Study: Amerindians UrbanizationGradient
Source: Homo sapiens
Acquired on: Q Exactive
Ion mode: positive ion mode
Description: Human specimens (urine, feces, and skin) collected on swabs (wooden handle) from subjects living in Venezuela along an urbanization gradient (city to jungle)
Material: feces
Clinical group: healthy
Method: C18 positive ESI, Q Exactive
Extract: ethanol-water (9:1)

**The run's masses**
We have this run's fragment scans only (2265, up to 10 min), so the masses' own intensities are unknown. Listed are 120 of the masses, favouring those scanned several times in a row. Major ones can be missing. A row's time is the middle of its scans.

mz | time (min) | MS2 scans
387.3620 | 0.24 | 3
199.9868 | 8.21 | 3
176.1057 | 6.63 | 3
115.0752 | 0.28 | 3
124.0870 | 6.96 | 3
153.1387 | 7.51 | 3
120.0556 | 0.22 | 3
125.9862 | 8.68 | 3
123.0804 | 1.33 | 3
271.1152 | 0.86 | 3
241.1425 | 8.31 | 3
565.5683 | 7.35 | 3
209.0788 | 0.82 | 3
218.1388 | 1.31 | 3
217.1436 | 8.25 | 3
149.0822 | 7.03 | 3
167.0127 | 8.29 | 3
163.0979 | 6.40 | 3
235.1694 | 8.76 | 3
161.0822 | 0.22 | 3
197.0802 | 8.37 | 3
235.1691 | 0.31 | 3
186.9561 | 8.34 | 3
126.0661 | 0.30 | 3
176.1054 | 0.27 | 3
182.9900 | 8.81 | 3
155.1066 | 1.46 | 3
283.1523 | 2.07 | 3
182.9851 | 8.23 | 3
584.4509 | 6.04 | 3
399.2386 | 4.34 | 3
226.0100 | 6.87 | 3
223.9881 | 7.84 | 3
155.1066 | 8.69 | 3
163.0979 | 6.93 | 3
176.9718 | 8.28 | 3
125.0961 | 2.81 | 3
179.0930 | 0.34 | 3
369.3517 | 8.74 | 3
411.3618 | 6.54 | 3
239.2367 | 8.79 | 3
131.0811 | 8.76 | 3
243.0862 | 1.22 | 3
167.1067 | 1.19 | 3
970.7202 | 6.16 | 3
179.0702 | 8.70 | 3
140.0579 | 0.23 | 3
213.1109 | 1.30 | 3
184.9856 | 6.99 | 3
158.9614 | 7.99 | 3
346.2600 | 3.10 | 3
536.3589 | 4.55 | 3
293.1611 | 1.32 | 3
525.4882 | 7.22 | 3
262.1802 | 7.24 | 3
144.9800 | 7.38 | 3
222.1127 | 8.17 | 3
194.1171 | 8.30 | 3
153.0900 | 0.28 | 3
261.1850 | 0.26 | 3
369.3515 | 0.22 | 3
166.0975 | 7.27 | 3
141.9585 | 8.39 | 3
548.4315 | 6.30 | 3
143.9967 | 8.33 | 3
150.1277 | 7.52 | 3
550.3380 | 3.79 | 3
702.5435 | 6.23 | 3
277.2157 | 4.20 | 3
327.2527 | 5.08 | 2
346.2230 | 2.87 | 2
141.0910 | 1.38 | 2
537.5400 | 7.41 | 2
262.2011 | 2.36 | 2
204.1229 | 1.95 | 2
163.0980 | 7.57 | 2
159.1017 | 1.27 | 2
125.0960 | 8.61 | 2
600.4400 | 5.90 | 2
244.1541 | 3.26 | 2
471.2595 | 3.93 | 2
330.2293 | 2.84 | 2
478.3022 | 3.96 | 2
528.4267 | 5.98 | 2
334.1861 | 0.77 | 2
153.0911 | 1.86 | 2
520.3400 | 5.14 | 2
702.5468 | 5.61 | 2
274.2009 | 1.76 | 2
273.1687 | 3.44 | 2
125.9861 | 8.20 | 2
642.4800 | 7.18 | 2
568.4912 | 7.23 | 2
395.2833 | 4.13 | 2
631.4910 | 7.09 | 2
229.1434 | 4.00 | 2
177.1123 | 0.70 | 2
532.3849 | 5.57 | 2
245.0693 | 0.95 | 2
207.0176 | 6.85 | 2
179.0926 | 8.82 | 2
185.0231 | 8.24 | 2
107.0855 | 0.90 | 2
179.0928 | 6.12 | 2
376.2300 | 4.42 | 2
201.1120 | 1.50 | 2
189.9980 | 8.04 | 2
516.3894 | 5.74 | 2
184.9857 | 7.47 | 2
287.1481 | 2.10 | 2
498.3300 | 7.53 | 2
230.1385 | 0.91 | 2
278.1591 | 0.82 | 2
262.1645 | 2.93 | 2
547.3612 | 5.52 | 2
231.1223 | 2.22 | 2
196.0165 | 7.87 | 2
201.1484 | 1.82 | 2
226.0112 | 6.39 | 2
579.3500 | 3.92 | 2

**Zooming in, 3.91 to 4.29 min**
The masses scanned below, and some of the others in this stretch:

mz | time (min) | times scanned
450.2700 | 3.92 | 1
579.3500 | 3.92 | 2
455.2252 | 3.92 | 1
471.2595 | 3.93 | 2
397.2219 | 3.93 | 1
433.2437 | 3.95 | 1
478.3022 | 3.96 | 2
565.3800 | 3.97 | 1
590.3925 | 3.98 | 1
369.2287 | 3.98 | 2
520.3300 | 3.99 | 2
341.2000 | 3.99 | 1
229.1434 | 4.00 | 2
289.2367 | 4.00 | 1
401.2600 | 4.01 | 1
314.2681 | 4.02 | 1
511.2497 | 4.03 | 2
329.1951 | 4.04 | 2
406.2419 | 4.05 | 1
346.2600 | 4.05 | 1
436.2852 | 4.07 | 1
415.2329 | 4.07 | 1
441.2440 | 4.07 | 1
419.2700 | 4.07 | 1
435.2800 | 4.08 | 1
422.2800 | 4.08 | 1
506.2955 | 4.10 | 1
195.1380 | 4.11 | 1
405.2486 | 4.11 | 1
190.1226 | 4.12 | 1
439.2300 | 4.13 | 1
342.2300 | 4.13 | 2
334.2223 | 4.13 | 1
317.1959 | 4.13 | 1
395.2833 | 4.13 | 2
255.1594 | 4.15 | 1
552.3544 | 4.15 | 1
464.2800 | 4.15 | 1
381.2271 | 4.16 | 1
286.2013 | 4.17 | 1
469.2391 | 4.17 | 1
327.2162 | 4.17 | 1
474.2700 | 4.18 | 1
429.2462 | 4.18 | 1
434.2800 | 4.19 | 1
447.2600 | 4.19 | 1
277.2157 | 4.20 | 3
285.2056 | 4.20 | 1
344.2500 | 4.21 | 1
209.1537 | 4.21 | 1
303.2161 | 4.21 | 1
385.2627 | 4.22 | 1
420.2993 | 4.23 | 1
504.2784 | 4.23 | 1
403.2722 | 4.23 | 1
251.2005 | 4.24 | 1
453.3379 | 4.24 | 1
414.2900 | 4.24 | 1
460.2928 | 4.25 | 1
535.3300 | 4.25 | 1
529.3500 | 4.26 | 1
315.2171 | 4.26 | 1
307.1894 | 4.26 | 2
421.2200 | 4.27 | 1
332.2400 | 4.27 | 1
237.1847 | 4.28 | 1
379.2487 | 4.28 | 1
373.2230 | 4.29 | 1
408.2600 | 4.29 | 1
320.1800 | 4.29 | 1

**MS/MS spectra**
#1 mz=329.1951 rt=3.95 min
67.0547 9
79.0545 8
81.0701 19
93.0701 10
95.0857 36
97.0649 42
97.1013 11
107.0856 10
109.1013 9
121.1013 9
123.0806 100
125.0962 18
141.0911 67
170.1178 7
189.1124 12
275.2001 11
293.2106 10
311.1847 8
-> C17H29O6+; most likely C17H28O6 as [M+H]+. No structure assigned. Confidence 0.79.
Assigned peaks: m/z 67.0547 C5H7+; m/z 79.0545 C6H7+; m/z 81.0701 C6H9+; m/z 93.0701 C7H9+; m/z 95.0857 C7H11+; m/z 97.0649 C6H9O+; m/z 97.1013 C7H13+; m/z 107.0856 C8H11+; m/z 109.1013 C8H13+; m/z 141.0911 C8H13O2+; m/z 189.1124 C9H17O4+; m/z 311.1847 C17H27O5+

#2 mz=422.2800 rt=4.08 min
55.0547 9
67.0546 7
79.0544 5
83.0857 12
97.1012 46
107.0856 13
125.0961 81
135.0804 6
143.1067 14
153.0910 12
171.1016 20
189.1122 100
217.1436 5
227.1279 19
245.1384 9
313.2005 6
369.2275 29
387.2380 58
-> Small ions: 107.0856 C8H11+, 97.1012 C7H13+, 83.0857 C6H11+, 79.0544 C6H7+, 67.0546 C5H7+, 55.0547 C4H7+.

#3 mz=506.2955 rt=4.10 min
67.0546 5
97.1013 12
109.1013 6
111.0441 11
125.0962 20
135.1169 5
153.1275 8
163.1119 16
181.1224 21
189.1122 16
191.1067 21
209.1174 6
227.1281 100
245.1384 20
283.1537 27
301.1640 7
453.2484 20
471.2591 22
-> C24H44NO10+; most likely C24H40O10 as [M+NH4]+. No structure assigned. Confidence 0.88.
Assigned peaks: m/z 67.0546 C5H7+; m/z 97.1013 C7H13+; m/z 109.1013 C8H13+; m/z 111.0441 C6H7O2+; m/z 135.1169 C10H15+; m/z 153.1275 C10H17O+; m/z 163.1119 C11H15O+; m/z 181.1224 C11H17O2+; m/z 189.1122 C9H17O4+; m/z 191.1067 C12H15O2+; m/z 209.1174 C12H17O3+; m/z 227.1281 C12H19O4+; m/z 245.1384 C12H21O5+; m/z 283.1537 C15H23O5+; m/z 301.1640 C15H25O6+; m/z 453.2484 C24H37O8+; m/z 471.2591 C24H39O9+

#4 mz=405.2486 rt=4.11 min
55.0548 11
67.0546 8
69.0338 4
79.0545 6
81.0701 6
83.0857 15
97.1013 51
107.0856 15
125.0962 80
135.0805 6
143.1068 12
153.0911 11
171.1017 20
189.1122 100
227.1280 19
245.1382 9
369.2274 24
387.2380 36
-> Ion formula probably C20H37O8+.
Assigned peaks: m/z 55.0548 C4H7+; m/z 67.0546 C5H7+; m/z 69.0338 C4H5O+; m/z 79.0545 C6H7+; m/z 81.0701 C6H9+; m/z 83.0857 C6H11+; m/z 97.1013 C7H13+; m/z 107.0856 C8H11+; m/z 135.0805 C9H11O+; m/z 143.1068 C8H15O2+; m/z 153.0911 C9H13O2+; m/z 171.1017 C9H15O3+; m/z 189.1122 C9H17O4+; m/z 227.1280 C12H19O4+; m/z 245.1382 C12H21O5+; m/z 369.2274 C20H33O6+; m/z 387.2380 C20H35O7+

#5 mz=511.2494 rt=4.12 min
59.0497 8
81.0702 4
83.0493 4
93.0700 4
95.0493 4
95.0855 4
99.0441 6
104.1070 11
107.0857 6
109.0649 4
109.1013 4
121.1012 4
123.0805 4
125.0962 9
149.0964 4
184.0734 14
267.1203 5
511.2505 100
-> Appears at about the same time as scan 3, and the two masses fit one molecule, C24H40O10, as [M+NH4]+ there and [M+Na]+ here. Going by this scan only: Small ions: 149.0964 C10H13O+, 109.1013 C8H13+, 109.0649 C7H9O+, 107.0857 C8H11+, 104.1070 C5H14NO+, 99.0441 C5H7O2+, 95.0855 C7H11+, 95.0493 C6H7O+, 93.0700 C7H9+, 83.0493 C5H7O+, 81.0702 C6H9+, 59.0497 C3H7O+.

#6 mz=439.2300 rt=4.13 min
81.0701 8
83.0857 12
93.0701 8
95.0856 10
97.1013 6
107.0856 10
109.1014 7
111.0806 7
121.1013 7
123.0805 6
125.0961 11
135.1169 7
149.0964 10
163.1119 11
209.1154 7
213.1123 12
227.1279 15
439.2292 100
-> Small ions: 163.1119 C11H15O+, 149.0964 C10H13O+, 135.1169 C10H15+, 111.0806 C7H11O+, 109.1014 C8H13+, 107.0856 C8H11+, 97.1013 C7H13+, 95.0856 C7H11+, 93.0701 C7H9+, 83.0857 C6H11+, 81.0701 C6H9+.

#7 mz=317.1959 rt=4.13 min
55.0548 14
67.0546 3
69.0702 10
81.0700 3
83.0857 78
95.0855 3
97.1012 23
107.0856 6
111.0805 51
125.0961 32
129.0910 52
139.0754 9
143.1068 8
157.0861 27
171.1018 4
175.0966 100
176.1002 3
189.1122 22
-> C16H29O6+; most likely C16H28O6 as [M+H]+. No structure assigned. Confidence 0.97.
Assigned peaks: m/z 55.0548 C4H7+; m/z 69.0702 C5H9+; m/z 83.0857 C6H11+; m/z 97.1012 C7H13+; m/z 107.0856 C8H11+; m/z 111.0805 C7H11O+; m/z 129.0910 C7H13O2+; m/z 139.0754 C8H11O2+; m/z 143.1068 C8H15O2+; m/z 157.0861 C8H13O3+; m/z 171.1018 C9H15O3+; m/z 175.0966 C8H15O4+; m/z 189.1122 C9H17O4+
Chance of each structure for C16H28O6 [M+H]+: O=C(O)CCCCCCCOC(=O)CCCCCCC(=O)O (in silico) (0.14); CCC(CCCC(=O)O)COC(=O)CCCCCCC(=O)O (in silico) (0.04); not listed (0.82)

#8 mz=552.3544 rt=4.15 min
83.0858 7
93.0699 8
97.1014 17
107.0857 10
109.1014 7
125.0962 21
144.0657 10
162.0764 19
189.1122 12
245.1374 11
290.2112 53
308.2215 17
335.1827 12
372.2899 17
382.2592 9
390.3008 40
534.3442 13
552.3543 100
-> Ion formula probably C30H50NO8+. A better scan would help confirm this. Confidence 0.52.
Assigned peaks: m/z 83.0858 C6H11+; m/z 93.0699 C7H9+; m/z 97.1014 C7H13+; m/z 107.0857 C8H11+; m/z 109.1014 C8H13+; m/z 144.0657 C6H10NO3+; m/z 162.0764 C6H12NO4+; m/z 189.1122 C9H17O4+; m/z 245.1374 C12H21O5+; m/z 290.2112 C18H28NO2+; m/z 308.2215 C18H30NO3+; m/z 372.2899 C24H38NO2+; m/z 382.2592 C21H36NO5+; m/z 390.3008 C24H40NO3+; m/z 534.3442 C30H48NO7+; m/z 552.3543 precursor

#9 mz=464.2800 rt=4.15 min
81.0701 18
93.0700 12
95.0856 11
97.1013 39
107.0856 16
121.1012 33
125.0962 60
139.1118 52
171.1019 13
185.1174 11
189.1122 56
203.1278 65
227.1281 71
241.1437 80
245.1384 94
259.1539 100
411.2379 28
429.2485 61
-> Small ions: 171.1019 C9H15O3+, 139.1118 C9H15O+, 107.0856 C8H11+, 97.1013 C7H13+, 95.0856 C7H11+, 93.0700 C7H9+, 81.0701 C6H9+.

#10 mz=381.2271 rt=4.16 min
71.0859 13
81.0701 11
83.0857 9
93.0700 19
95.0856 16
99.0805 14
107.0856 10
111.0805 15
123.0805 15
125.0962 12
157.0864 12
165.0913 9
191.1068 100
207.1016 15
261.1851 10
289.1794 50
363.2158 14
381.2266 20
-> Ion formula probably C21H33O6+. This ion alone may not settle the call. Confidence 0.51.
Assigned peaks: m/z 71.0859 C5H11+; m/z 81.0701 C6H9+; m/z 83.0857 C6H11+; m/z 93.0700 C7H9+; m/z 95.0856 C7H11+; m/z 99.0805 C6H11O+; m/z 107.0856 C8H11+; m/z 111.0805 C7H11O+; m/z 157.0864 C8H13O3+; m/z 165.0913 C10H13O2+; m/z 191.1068 C12H15O2+; m/z 207.1016 C12H15O3+; m/z 261.1851 C17H25O2+; m/z 289.1794 C18H25O3+; m/z 363.2158 C21H31O5+; m/z 381.2266 precursor

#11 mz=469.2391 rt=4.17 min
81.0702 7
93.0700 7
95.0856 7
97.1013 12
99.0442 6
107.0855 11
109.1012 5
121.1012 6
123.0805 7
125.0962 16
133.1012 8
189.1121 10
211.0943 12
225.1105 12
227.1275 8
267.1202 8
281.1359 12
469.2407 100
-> Ion formula probably C22H38NaO9+. Confidence 0.65.
Assigned peaks: m/z 81.0702 C6H9+; m/z 93.0700 C7H9+; m/z 95.0856 C7H11+; m/z 97.1013 C7H13+; m/z 99.0442 C5H7O2+; m/z 107.0855 C8H11+; m/z 109.1012 C8H13+; m/z 189.1121 C9H17O4+; m/z 211.0943 C9H16NaO4+; m/z 225.1105 C10H18NaO4+; m/z 227.1275 C12H19O4+; m/z 267.1202 C12H20NaO5+; m/z 281.1359 C13H22NaO5+; m/z 469.2407 precursor

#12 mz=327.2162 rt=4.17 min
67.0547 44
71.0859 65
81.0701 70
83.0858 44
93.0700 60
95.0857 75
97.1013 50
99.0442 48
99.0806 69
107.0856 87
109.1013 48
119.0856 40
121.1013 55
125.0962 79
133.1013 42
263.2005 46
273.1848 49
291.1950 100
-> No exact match. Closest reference: FA 18:3;O ([M+H]+ 295.2268), shifted by +31.9898 (+O2). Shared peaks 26, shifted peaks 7. Ion C18H31O5+, neutral C18H30O5. The formula is firmer than the structure.
Assigned peaks: m/z 67.0547 C5H7+; m/z 71.0859 C5H11+; m/z 81.0701 C6H9+; m/z 83.0858 C6H11+; m/z 93.0700 C7H9+; m/z 95.0857 C7H11+; m/z 97.1013 C7H13+; m/z 99.0442 C5H7O2+; m/z 99.0806 C6H11O+; m/z 107.0856 C8H11+; m/z 109.1013 C8H13+; m/z 119.0856 C9H11+

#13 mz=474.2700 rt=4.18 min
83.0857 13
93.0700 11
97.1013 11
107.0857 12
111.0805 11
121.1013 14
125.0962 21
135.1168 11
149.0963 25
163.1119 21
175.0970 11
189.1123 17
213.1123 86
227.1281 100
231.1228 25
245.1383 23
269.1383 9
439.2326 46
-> C23H40NO9+; most likely C23H36O9 as [M+NH4]+. No structure assigned. A better scan would help confirm this. Confidence 0.72.
Assigned peaks: m/z 83.0857 C6H11+; m/z 93.0700 C7H9+; m/z 97.1013 C7H13+; m/z 107.0857 C8H11+; m/z 111.0805 C7H11O+; m/z 135.1168 C10H15+; m/z 149.0963 C10H13O+; m/z 163.1119 C11H15O+; m/z 175.0970 C8H15O4+; m/z 189.1123 C9H17O4+; m/z 213.1123 C11H17O4+; m/z 227.1281 C12H19O4+; m/z 231.1228 C11H19O5+; m/z 245.1383 C12H21O5+; m/z 269.1383 C14H21O5+; m/z 439.2326 C23H35O8+

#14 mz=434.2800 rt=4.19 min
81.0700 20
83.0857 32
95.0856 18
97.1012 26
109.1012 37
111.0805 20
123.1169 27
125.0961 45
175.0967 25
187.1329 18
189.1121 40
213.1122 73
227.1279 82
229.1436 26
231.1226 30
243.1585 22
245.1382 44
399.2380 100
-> Small ions: 123.1169 C9H15+, 109.1012 C8H13+, 97.1012 C7H13+, 95.0856 C7H11+, 83.0857 C6H11+, 81.0700 C6H9+.

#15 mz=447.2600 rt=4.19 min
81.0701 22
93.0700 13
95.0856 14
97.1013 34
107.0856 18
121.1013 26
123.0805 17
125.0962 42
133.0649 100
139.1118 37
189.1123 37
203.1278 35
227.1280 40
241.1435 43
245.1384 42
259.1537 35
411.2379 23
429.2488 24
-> Ion formula probably C22H39O9+.
Assigned peaks: m/z 81.0701 C6H9+; m/z 93.0700 C7H9+; m/z 95.0856 C7H11+; m/z 97.1013 C7H13+; m/z 107.0856 C8H11+; m/z 133.0649 C9H9O+; m/z 139.1118 C9H15O+; m/z 189.1123 C9H17O4+; m/z 203.1278 C10H19O4+; m/z 227.1280 C12H19O4+; m/z 241.1435 C13H21O4+; m/z 245.1384 C12H21O5+; m/z 259.1537 C13H23O5+; m/z 411.2379 C22H35O7+; m/z 429.2488 C22H37O8+

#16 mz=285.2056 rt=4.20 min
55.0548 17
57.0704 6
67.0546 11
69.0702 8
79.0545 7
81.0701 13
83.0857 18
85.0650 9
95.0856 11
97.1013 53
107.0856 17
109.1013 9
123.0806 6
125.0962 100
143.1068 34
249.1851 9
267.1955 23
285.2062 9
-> Ion formula C16H29O4+; adduct and structure open. Confidence 0.99.
Assigned peaks: m/z 55.0548 C4H7+; m/z 57.0704 C4H9+; m/z 67.0546 C5H7+; m/z 69.0702 C5H9+; m/z 79.0545 C6H7+; m/z 81.0701 C6H9+; m/z 83.0857 C6H11+; m/z 85.0650 C5H9O+; m/z 95.0856 C7H11+; m/z 97.1013 C7H13+; m/z 107.0856 C8H11+; m/z 109.1013 C8H13+; m/z 143.1068 C8H15O2+; m/z 249.1851 C16H25O2+; m/z 267.1955 C16H27O3+; m/z 285.2062 precursor

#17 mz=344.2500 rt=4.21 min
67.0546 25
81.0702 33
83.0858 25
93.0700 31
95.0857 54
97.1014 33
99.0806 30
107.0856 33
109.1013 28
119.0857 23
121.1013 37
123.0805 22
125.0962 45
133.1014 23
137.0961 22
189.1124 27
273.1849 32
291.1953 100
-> Small ions: 119.0857 C9H11+, 109.1013 C8H13+, 107.0856 C8H11+, 99.0806 C6H11O+, 97.1014 C7H13+, 95.0857 C7H11+, 93.0700 C7H9+, 83.0858 C6H11+, 81.0702 C6H9+, 67.0546 C5H7+.

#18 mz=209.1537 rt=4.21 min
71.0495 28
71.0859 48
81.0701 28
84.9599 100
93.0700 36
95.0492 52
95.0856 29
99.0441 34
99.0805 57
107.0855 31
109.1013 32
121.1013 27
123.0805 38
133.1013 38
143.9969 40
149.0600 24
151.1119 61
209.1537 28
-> C13H21O2+; most likely C13H20O2 as [M+H]+. No structure assigned. Confidence 0.79.
Assigned peaks: m/z 71.0495 C4H7O+; m/z 71.0859 C5H11+; m/z 81.0701 C6H9+; m/z 93.0700 C7H9+; m/z 95.0492 C6H7O+; m/z 95.0856 C7H11+; m/z 99.0441 C5H7O2+; m/z 99.0805 C6H11O+; m/z 107.0855 C8H11+; m/z 109.1013 C8H13+; m/z 151.1119 C10H15O+; m/z 209.1537 precursor
Chance of each structure for C13H20O2 [M+H]+: CC(=O)C=CC12OC1(C)CCCC2(C)C (0.10); CC(=O)C=CC1C(C)=CC(O)CC1(C)C (0.06); not listed (0.84)

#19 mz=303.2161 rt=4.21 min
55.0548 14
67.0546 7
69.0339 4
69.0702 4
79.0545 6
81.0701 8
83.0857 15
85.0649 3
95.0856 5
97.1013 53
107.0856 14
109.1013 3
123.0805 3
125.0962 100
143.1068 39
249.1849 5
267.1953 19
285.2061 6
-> C16H31O5+; most likely C16H30O5 as [M+H]+. No structure assigned. Confidence 0.97.
Assigned peaks: m/z 55.0548 C4H7+; m/z 67.0546 C5H7+; m/z 69.0702 C5H9+; m/z 79.0545 C6H7+; m/z 81.0701 C6H9+; m/z 83.0857 C6H11+; m/z 95.0856 C7H11+; m/z 97.1013 C7H13+; m/z 107.0856 C8H11+; m/z 143.1068 C8H15O2+; m/z 249.1849 C16H25O2+; m/z 267.1953 C16H27O3+; m/z 285.2061 C16H29O4+
Chance of each structure for C16H30O5 [M+H]+: 8-(8-hydroxyoctanoyloxy)octanoic acid, O=C(O)CCCCCCCOC(=O)CCCCCCCO (0.10); not listed (0.90)

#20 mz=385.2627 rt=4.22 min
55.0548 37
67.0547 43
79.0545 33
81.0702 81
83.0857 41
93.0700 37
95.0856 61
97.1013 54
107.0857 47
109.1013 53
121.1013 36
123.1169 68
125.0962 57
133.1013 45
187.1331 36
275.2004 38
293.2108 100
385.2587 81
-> Small ions: 123.1169 C9H15+, 109.1013 C8H13+, 107.0857 C8H11+, 97.1013 C7H13+, 95.0856 C7H11+, 93.0700 C7H9+, 83.0857 C6H11+, 81.0702 C6H9+, 79.0545 C6H7+, 67.0547 C5H7+, 55.0548 C4H7+. Formula candidates: C19H37N4O2S+, score 0.08.

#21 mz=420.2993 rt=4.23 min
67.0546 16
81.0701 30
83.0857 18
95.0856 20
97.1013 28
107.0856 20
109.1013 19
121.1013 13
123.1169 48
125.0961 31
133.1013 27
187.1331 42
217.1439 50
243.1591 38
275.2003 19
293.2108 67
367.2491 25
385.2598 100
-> Small ions: 123.1169 C9H15+, 109.1013 C8H13+, 107.0856 C8H11+, 97.1013 C7H13+, 95.0856 C7H11+, 83.0857 C6H11+, 81.0701 C6H9+, 67.0546 C5H7+.

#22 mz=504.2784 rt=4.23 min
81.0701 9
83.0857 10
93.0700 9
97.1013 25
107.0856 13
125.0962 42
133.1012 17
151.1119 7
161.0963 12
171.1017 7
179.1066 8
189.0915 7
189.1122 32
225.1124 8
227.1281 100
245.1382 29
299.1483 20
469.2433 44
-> Mass differences fit H2O + NH3 to 469.2433. Small ions: 151.1119 C10H15O+, 107.0856 C8H11+, 97.1013 C7H13+, 93.0700 C7H9+, 83.0857 C6H11+, 81.0701 C6H9+. Formula candidates: C28H42NO5S+, score 0.46; C24H42NO10+, score 0.12.

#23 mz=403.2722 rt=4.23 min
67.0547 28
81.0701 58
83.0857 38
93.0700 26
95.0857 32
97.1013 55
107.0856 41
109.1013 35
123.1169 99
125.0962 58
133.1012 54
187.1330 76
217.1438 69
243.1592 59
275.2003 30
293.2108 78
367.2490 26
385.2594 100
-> Small ions: 123.1169 C9H15+, 109.1013 C8H13+, 107.0856 C8H11+, 97.1013 C7H13+, 95.0857 C7H11+, 93.0700 C7H9+, 83.0857 C6H11+, 81.0701 C6H9+, 67.0547 C5H7+. Formula candidates: C22H35N4O3+, score 0.29.

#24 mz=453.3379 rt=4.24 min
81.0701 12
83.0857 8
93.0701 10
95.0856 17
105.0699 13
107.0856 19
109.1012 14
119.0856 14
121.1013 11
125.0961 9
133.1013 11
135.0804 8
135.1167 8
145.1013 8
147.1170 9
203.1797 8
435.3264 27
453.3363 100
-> Ion formula C30H45O3+; adduct and structure open. Confidence 1.00.
Assigned peaks: m/z 81.0701 C6H9+; m/z 83.0857 C6H11+; m/z 93.0701 C7H9+; m/z 95.0856 C7H11+; m/z 105.0699 C8H9+; m/z 107.0856 C8H11+; m/z 109.1012 C8H13+; m/z 119.0856 C9H11+; m/z 135.0804 C9H11O+; m/z 135.1167 C10H15+; m/z 145.1013 C11H13+; m/z 147.1170 C11H15+; m/z 203.1797 C15H23+; m/z 435.3264 C30H43O2+; m/z 453.3363 precursor

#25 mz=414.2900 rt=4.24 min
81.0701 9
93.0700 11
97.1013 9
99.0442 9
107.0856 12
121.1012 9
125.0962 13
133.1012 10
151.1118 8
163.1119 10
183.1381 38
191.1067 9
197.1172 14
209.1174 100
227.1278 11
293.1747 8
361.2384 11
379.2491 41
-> Small ions: 163.1119 C11H15O+, 151.1118 C10H15O+, 107.0856 C8H11+, 99.0442 C5H7O2+, 97.1013 C7H13+, 93.0700 C7H9+, 81.0701 C6H9+.

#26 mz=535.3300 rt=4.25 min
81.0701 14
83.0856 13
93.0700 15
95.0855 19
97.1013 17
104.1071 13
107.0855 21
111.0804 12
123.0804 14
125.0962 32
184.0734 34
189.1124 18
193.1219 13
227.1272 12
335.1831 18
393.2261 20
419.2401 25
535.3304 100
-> Small ions: 107.0855 C8H11+, 104.1071 C5H14NO+, 97.1013 C7H13+, 95.0855 C7H11+, 93.0700 C7H9+, 83.0856 C6H11+, 81.0701 C6H9+.

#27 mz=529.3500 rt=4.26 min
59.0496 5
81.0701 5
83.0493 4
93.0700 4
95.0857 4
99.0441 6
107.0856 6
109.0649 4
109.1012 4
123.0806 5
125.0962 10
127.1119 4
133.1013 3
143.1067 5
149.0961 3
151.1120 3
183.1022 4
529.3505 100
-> Small ions: 151.1120 C10H15O+, 127.1119 C8H15O+, 109.1012 C8H13+, 109.0649 C7H9O+, 107.0856 C8H11+, 99.0441 C5H7O2+, 95.0857 C7H11+, 93.0700 C7H9+, 83.0493 C5H7O+, 81.0701 C6H9+, 59.0496 C3H7O+. Formula candidates: C32H49O6+, score 0.24. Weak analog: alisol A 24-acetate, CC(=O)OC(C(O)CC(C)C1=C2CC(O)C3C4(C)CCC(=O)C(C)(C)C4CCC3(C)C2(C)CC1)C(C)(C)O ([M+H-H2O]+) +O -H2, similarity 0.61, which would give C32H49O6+.

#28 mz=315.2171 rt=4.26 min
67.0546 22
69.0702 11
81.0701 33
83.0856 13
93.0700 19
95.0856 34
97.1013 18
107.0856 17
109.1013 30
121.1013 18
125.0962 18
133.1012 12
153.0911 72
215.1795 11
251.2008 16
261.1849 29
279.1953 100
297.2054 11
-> C17H31O5+; most likely C17H30O5 as [M+H]+. No structure assigned. Confidence 0.89.
Assigned peaks: m/z 67.0546 C5H7+; m/z 69.0702 C5H9+; m/z 81.0701 C6H9+; m/z 83.0856 C6H11+; m/z 93.0700 C7H9+; m/z 95.0856 C7H11+; m/z 97.1013 C7H13+; m/z 107.0856 C8H11+; m/z 109.1013 C8H13+; m/z 153.0911 C9H13O2+; m/z 215.1795 C16H23+; m/z 251.2008 C16H27O2+; m/z 261.1849 C17H25O2+; m/z 279.1953 C17H27O3+; m/z 297.2054 C17H29O4+
Chance of each structure for C17H30O5 [M+H]+: 9-oxoheptadecanedioic acid, O=C(O)CCCCCCCC(=O)CCCCCCCC(=O)O (0.20); O=C(O)CCCCCCCCC(=O)CCCCCCC(=O)O (in silico) (0.04); not listed (0.76)

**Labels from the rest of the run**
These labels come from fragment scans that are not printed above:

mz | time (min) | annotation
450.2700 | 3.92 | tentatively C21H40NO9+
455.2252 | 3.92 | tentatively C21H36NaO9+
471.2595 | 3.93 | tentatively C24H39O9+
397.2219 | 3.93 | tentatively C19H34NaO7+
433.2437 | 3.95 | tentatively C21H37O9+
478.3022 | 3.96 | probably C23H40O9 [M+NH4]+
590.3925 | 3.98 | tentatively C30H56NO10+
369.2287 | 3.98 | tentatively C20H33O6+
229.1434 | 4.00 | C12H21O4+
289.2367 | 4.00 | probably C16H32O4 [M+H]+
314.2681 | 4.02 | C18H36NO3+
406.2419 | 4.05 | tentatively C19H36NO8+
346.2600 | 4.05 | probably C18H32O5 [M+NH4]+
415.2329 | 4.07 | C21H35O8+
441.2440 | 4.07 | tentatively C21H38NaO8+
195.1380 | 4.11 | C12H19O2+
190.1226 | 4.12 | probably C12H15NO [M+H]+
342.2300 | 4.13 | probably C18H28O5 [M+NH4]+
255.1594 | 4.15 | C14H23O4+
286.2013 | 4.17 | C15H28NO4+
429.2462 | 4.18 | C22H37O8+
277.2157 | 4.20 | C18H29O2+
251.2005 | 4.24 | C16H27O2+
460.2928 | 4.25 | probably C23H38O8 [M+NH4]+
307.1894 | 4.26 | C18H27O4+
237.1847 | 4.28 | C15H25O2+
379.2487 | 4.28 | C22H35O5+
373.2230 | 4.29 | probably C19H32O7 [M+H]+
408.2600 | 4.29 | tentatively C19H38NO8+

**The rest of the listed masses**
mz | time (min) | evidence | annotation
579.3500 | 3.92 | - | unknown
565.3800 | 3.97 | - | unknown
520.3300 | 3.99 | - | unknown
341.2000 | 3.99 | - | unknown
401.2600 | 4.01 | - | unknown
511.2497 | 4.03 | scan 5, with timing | probably [M+Na]+ of the molecule that gives 506.2955 (C24H40O10)
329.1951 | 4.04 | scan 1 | probably C17H28O6 [M+H]+
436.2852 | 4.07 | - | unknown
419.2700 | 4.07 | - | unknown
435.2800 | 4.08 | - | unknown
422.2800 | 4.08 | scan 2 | unknown
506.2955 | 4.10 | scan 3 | probably C24H40O10 [M+NH4]+
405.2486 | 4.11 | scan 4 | tentatively C20H37O8+
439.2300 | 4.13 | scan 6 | unknown
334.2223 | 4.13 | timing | probably [M+NH4]+ of the molecule that gives 317.1959 (C16H28O6)
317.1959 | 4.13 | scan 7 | probably C16H28O6 [M+H]+
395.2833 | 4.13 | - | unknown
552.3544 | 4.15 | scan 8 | tentatively C30H50NO8+
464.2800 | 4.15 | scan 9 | unknown
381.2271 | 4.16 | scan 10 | tentatively C21H33O6+
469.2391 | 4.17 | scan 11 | tentatively C22H38NaO9+
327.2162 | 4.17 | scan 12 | probably C18H30O5 [M+H]+
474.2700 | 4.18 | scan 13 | probably C23H36O9 [M+NH4]+
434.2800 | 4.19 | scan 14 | unknown
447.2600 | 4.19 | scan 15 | tentatively C22H39O9+
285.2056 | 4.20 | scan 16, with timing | probably [M+H-H2O]+ of the molecule that gives 303.2161 (C16H30O5)
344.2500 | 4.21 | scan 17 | unknown
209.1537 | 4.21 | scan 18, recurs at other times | probably C13H20O2 [M+H]+ (perhaps background, or a peak's tail)
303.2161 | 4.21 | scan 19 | probably C16H30O5 [M+H]+
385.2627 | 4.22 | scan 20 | unknown
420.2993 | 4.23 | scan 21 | unknown
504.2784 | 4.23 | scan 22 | unknown
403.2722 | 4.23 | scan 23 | unknown
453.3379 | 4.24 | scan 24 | C30H45O3+
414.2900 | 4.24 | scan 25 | unknown
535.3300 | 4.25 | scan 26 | unknown
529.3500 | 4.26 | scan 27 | unknown
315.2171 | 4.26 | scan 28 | probably C17H30O5 [M+H]+
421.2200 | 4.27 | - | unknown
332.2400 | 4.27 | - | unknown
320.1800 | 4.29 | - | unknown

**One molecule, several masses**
- At 4.10 min, 2 masses probably come from one molecule, C24H40O10: 506.2955 [M+NH4]+ and 511.2497 [M+Na]+.
- At 4.13 min, 2 masses probably come from one molecule, C16H28O6: 317.1959 [M+H]+ and 334.2223 [M+NH4]+.
- At 4.21 min, 2 masses probably come from one molecule, C16H30O5: 303.2161 [M+H]+ and 285.2056 [M+H-H2O]+.